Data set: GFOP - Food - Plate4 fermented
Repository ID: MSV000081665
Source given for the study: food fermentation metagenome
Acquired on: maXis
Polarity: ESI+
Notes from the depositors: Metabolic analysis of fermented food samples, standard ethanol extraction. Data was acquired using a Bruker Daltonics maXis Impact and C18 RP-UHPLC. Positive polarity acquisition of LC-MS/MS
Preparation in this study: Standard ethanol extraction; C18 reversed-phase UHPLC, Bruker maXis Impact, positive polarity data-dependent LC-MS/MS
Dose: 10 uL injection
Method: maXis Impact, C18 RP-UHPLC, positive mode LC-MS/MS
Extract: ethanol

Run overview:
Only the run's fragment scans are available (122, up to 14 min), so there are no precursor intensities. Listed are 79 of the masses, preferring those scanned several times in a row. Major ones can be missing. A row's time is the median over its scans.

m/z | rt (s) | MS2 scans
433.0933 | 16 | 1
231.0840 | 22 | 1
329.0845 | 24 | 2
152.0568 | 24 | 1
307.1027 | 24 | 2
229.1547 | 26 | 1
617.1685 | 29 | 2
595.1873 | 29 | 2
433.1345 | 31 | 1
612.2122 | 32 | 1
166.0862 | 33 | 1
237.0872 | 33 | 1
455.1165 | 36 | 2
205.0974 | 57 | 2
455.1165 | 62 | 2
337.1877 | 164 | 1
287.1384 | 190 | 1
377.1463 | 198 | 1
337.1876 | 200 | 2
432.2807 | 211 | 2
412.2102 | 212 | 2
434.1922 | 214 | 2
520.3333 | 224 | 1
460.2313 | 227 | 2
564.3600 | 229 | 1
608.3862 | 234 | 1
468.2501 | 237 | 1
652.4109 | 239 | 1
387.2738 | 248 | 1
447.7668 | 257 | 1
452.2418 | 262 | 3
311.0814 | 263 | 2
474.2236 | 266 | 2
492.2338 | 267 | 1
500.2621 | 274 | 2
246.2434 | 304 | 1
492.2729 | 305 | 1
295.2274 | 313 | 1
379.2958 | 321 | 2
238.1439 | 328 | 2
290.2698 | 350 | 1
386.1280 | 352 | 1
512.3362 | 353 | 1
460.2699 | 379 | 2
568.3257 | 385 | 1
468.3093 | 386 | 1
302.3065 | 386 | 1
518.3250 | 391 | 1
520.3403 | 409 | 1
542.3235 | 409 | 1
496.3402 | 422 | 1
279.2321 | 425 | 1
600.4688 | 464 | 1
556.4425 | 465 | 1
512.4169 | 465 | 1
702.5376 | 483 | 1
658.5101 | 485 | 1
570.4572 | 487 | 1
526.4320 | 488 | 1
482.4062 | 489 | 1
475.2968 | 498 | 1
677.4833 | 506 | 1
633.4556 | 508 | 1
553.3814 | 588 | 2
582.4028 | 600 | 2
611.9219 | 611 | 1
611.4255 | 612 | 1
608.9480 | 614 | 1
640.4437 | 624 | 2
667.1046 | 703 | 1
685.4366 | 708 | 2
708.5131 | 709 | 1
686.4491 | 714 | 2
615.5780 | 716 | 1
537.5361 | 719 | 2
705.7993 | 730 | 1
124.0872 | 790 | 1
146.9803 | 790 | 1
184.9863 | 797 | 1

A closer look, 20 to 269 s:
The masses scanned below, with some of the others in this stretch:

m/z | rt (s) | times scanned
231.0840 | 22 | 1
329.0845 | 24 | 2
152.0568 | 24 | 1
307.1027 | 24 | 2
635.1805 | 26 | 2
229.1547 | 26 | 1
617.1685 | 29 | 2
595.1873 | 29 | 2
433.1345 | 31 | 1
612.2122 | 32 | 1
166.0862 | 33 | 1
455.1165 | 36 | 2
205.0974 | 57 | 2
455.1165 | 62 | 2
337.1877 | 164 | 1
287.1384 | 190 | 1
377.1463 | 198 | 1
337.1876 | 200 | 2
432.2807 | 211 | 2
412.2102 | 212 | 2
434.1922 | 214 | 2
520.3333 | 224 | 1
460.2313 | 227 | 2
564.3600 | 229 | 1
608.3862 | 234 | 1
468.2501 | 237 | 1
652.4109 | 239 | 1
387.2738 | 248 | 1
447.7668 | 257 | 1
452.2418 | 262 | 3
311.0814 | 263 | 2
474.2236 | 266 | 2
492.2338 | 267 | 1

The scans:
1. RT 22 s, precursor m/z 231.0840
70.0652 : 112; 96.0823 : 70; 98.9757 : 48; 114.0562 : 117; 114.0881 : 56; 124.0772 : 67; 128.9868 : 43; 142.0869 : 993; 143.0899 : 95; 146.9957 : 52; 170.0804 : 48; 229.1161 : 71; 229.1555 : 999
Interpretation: Fragments with one fitting formula: 70.0652 C4H8N+. Formula: undetermined. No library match.

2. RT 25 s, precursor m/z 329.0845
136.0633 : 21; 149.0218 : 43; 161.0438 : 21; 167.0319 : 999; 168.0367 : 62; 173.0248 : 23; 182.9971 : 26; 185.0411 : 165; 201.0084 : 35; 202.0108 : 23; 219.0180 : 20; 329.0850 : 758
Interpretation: Ion C12H18NaO9+, likely [M+Na]+ of C12H18O9; structure open. A better scan would help confirm this.
Peak assignments:
  149.0218 C6H6NaO3+
  167.0319 C6H8NaO4+
  329.0850 precursor

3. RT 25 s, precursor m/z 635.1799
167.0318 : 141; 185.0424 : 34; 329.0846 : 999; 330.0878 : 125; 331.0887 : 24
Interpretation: Appears at about the same time as scan 2, and the two masses fit one molecule, C12H18O9, as [M+Na]+ there and [2M+Na]+ here. So this ion is probably C24H36NaO18+.
Peak assignments:
  167.0318 C6H8NaO4+
  329.0846 C12H18NaO9+

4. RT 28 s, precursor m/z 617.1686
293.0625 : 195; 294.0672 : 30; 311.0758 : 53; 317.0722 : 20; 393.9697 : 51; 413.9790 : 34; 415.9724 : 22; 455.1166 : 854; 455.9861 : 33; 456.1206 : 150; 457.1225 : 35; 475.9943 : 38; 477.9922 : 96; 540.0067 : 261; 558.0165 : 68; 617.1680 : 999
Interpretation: Tentative composition C24H34NaO17+.
Peak assignments:
  311.0758 C14H15O8+
  455.1166 C18H24NaO12+
  617.1680 precursor

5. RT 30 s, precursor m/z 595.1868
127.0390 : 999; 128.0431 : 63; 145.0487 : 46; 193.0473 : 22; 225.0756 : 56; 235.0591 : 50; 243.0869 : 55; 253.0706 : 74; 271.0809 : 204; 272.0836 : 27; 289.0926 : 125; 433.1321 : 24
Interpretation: Mass differences fit C12H20O10 to 271.0809. Fragments with one fitting formula: 127.0390 C6H7O3+. Formula: undetermined. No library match.

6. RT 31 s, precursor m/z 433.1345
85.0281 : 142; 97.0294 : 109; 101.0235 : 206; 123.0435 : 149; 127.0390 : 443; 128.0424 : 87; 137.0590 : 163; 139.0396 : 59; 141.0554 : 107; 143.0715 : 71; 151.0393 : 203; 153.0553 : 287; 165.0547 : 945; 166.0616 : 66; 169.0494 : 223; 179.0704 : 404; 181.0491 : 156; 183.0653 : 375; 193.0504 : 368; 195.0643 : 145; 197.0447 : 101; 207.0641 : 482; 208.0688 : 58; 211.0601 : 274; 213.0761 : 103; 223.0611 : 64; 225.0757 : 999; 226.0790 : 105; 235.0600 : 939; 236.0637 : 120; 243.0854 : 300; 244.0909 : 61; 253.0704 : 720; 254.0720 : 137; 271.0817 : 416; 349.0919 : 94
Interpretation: Tentative composition C18H25O12+.
Peak assignments:
  85.0281 C4H5O2+
  97.0294 C5H5O2+
  101.0235 C4H5O3+
  123.0435 C7H7O2+
  127.0390 C6H7O3+
  139.0396 C7H7O3+
  141.0554 C7H9O3+
  143.0715 C7H11O3+
  151.0393 C8H7O3+
  153.0553 C8H9O3+
  165.0547 C9H9O3+
  169.0494 C8H9O4+
  179.0704 C10H11O3+
  181.0491 C9H9O4+
  183.0653 C9H11O4+
  193.0504 C10H9O4+
  197.0447 C9H9O5+
  211.0601 C10H11O5+
  213.0761 C10H13O5+
  223.0611 C11H11O5+
  225.0757 C11H13O5+
  235.0600 C12H11O5+
  253.0704 C12H13O6+
  271.0817 C12H15O7+
  349.0919 C17H17O8+

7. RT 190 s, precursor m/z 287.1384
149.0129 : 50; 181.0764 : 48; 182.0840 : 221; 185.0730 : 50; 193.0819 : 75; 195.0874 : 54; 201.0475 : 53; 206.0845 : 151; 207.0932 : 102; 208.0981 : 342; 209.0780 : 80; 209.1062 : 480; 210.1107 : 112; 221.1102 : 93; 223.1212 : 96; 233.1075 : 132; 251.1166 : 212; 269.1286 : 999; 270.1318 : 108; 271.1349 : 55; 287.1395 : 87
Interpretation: Mass differences fit H2O to 269.1286, 2 H2O to 251.1166, 3 H2O to 233.1075. Formula: undetermined. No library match.

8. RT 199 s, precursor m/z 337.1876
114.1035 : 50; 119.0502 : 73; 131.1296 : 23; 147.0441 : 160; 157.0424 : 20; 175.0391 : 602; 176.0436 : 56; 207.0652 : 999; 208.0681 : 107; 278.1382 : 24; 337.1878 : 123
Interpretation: Tentatively Sinapoylagmatine, COc1cc(C=CC(=O)NCCCCN=C(N)N)cc(OC)c1O (C16H24N4O4, [M+H]+). Class: Cinnamic acids and derivatives.
Chance of each structure for C16H24N4O4 [M+H]+:
  Sinapoylagmatine, COc1cc(C=CC(=O)NCCCCN=C(N)N)cc(OC)c1O 0.58
  none of these 0.42
Peak assignments:
  114.1035 C5H12N3+
  119.0502 C8H7O+
  147.0441 C9H7O2+
  175.0391 C10H7O3+
  207.0652 C11H11O4+
  337.1878 precursor

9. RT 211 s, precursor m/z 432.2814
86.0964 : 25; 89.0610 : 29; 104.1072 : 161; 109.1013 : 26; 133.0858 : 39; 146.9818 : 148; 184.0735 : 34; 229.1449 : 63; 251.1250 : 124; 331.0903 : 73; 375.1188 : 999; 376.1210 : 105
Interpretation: The ion is C18H42NO10+. A better scan would help confirm this. Some main peaks are unassigned, so the spectrum may be mixed.

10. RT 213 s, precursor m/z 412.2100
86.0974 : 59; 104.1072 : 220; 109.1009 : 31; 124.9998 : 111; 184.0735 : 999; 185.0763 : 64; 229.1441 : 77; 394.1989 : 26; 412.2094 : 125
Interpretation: A weak lead: LPC 9:1;O, C17H34NO8P, [M+H]+.
Peak assignments:
  86.0974 C5H12N+
  104.1072 C5H14NO+
  124.9998 C2H6O4P+
  184.0735 C5H15NO4P+
  229.1441 C12H21O4+
  412.2094 precursor

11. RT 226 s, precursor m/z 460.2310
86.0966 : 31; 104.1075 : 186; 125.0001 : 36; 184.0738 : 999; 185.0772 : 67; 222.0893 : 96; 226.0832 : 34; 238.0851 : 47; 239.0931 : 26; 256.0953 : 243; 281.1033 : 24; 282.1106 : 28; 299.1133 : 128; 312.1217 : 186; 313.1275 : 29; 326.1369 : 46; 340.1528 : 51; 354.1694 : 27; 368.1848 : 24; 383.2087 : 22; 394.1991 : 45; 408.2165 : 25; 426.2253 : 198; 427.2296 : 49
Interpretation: Fragments with one fitting formula: 104.1075 C5H14NO+. Often a marker: 104.1075 (choline); isomers are possible. Ranked ion formulas (unconfirmed): C23H35NNaO7+, score 0.37. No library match.

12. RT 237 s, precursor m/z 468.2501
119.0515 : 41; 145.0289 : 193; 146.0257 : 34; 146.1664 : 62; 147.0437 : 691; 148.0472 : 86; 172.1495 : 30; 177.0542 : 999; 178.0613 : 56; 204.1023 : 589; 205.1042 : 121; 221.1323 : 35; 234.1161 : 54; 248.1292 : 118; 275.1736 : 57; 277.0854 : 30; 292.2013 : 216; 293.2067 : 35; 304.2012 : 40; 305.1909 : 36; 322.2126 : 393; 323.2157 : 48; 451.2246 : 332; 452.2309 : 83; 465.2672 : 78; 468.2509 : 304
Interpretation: Tentatively COc1cc(C=CC(=O)NCCCCN(CCCN)C(=O)C=Cc2ccc(O)cc2)ccc1O or a related isomer (C26H33N3O5, [M+H]+). Class: Cinnamic acids and derivatives.
Chance of each structure for C26H33N3O5 [M+H]+:
  COc1cc(C=CC(=O)NCCCCN(CCCN)C(=O)C=Cc2ccc(O)cc2)ccc1O 0.12
  COc1cc(C=CC(=O)NCCCCNCCCNC(=O)C=Cc2ccc(O)cc2)ccc1O 0.11
  COc1cc(C=CC(=O)N(CCCCN)CCCNC(=O)C=Cc2ccc(O)cc2)ccc1O 0.10
  COc1cc(C=CC(=O)NCCCNCCCCNC(=O)C=Cc2ccc(O)cc2)ccc1O 0.05
  none of these 0.62
Peak assignments:
  145.0289 C9H5O2+
  146.1664 C7H20N3+
  147.0437 C9H7O2+
  177.0542 C10H9O3+
  178.0613 C8H8N3O2+
  204.1023 C12H14NO2+
  248.1292 C14H18NO3+
  322.2126 C17H28N3O3+
  451.2246 C26H31N2O5+ (NH3 lost)
  468.2509 precursor

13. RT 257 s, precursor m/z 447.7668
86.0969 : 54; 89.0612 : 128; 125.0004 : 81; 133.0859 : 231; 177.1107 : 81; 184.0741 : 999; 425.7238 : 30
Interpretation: Fragments with one fitting formula: 133.0859 C6H13O3+, 86.0969 C5H12N+. Often a marker: 133.0859 (polyethylene glycol unit); isomers are possible. Formula: undetermined. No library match.

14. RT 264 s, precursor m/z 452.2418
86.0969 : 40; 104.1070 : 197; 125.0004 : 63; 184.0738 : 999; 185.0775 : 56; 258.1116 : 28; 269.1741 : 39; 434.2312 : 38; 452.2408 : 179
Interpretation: A weak lead: LPC 12:2;O, C20H38NO8P, [M+H]+.
Peak assignments:
  104.1070 C5H14NO+
  125.0004 C2H6O4P+
  184.0738 C5H15NO4P+
  452.2408 precursor

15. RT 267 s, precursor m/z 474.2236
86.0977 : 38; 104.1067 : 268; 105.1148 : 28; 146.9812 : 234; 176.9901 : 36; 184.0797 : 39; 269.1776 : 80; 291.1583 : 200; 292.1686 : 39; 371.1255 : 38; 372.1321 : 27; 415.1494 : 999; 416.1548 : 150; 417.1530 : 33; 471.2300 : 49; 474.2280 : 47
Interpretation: Appears at about the same time as scan 14, and together they fit one molecule, C20H38NO8P, as [M+H]+ there and [M+Na]+ here. A weak lead: LPC 12:2;O, C20H38NO8P, [M+Na]+.
Peak assignments:
  104.1067 C5H14NO+
  146.9812 C2H5NaO4P+
  291.1583 C15H24NaO4+
  415.1494 C17H29NaO8P+ (C3H9N lost)
  474.2280 precursor

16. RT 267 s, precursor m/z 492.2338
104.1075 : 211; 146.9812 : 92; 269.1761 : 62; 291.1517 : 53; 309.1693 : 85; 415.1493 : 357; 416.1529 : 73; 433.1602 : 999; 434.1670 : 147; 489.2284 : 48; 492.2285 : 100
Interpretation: A weak lead: PC 12:0;O, C20H40NO9P, [M+Na]+.
Peak assignments:
  104.1075 C5H14NO+
  146.9812 C2H5NaO4P+
  269.1761 C15H25O4+
  309.1693 C17H25O5+
  433.1602 C17H31NaO9P+ (C3H9N lost)

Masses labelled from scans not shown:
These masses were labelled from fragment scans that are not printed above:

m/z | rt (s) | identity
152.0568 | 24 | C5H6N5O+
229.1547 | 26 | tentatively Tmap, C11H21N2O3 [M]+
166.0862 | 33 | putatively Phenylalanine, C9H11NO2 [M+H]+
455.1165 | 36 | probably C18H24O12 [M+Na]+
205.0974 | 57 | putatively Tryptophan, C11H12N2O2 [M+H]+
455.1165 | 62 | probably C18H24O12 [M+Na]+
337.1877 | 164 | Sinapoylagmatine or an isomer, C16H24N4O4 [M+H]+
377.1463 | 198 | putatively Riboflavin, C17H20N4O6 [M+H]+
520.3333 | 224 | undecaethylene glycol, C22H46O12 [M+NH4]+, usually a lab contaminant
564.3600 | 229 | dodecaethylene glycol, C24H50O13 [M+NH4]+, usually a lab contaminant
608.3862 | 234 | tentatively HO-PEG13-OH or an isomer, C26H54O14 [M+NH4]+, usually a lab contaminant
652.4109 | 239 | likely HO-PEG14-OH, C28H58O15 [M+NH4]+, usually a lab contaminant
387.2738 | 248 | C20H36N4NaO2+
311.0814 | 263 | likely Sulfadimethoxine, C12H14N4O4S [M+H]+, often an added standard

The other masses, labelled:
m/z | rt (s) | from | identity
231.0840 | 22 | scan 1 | unknown
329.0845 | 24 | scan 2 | probably C12H18O9 [M+Na]+
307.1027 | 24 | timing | probably [M+H]+ of the molecule that gives 329.0845 (C12H18O9)
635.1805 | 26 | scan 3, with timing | probably [2M+Na]+ of the molecule that gives 329.0845 (C12H18O9)
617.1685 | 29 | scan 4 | tentatively C24H34NaO17+
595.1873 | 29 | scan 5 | unknown
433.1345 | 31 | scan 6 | tentatively C18H25O12+
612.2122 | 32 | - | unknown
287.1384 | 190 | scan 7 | unknown
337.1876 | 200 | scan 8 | tentatively Sinapoylagmatine, C16H24N4O4 [M+H]+
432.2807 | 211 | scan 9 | probably C18H42NO10+ (the spectrum may be mixed)
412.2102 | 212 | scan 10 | tentatively LPC 9:1;O, C17H34NO8P [M+H]+
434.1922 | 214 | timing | probably [M+Na]+ of the molecule that gives 412.2102 (tentatively LPC 9:1;O)
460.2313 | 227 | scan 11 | unknown
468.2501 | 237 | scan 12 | tentatively COc1cc(C=CC(=O)NCCCCN(CCCN)C(=O)C=Cc2ccc(O)cc2)ccc1O or an isomer, C26H33N3O5 [M+H]+
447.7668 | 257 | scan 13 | unknown
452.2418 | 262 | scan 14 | tentatively LPC 12:2;O, C20H38NO8P [M+H]+
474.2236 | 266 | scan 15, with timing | probably [M+Na]+ of the molecule that gives 452.2418 (tentatively LPC 12:2;O)
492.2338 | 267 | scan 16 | tentatively PC 12:0;O, C20H40NO9P [M+Na]+

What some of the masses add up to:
- At 24 s, 3 masses probably come from one molecule, C12H18O9: 329.0845 [M+Na]+, 307.1027 [M+H]+ and 635.1805 [2M+Na]+.
- At 212 s, 2 masses probably come from one molecule, tentatively LPC 9:1;O (C17H34NO8P): 412.2102 [M+H]+ and 434.1922 [M+Na]+.
- At 262 s, 2 masses probably come from one molecule, tentatively LPC 12:2;O (C20H38NO8P): 452.2418 [M+H]+ and 474.2236 [M+Na]+.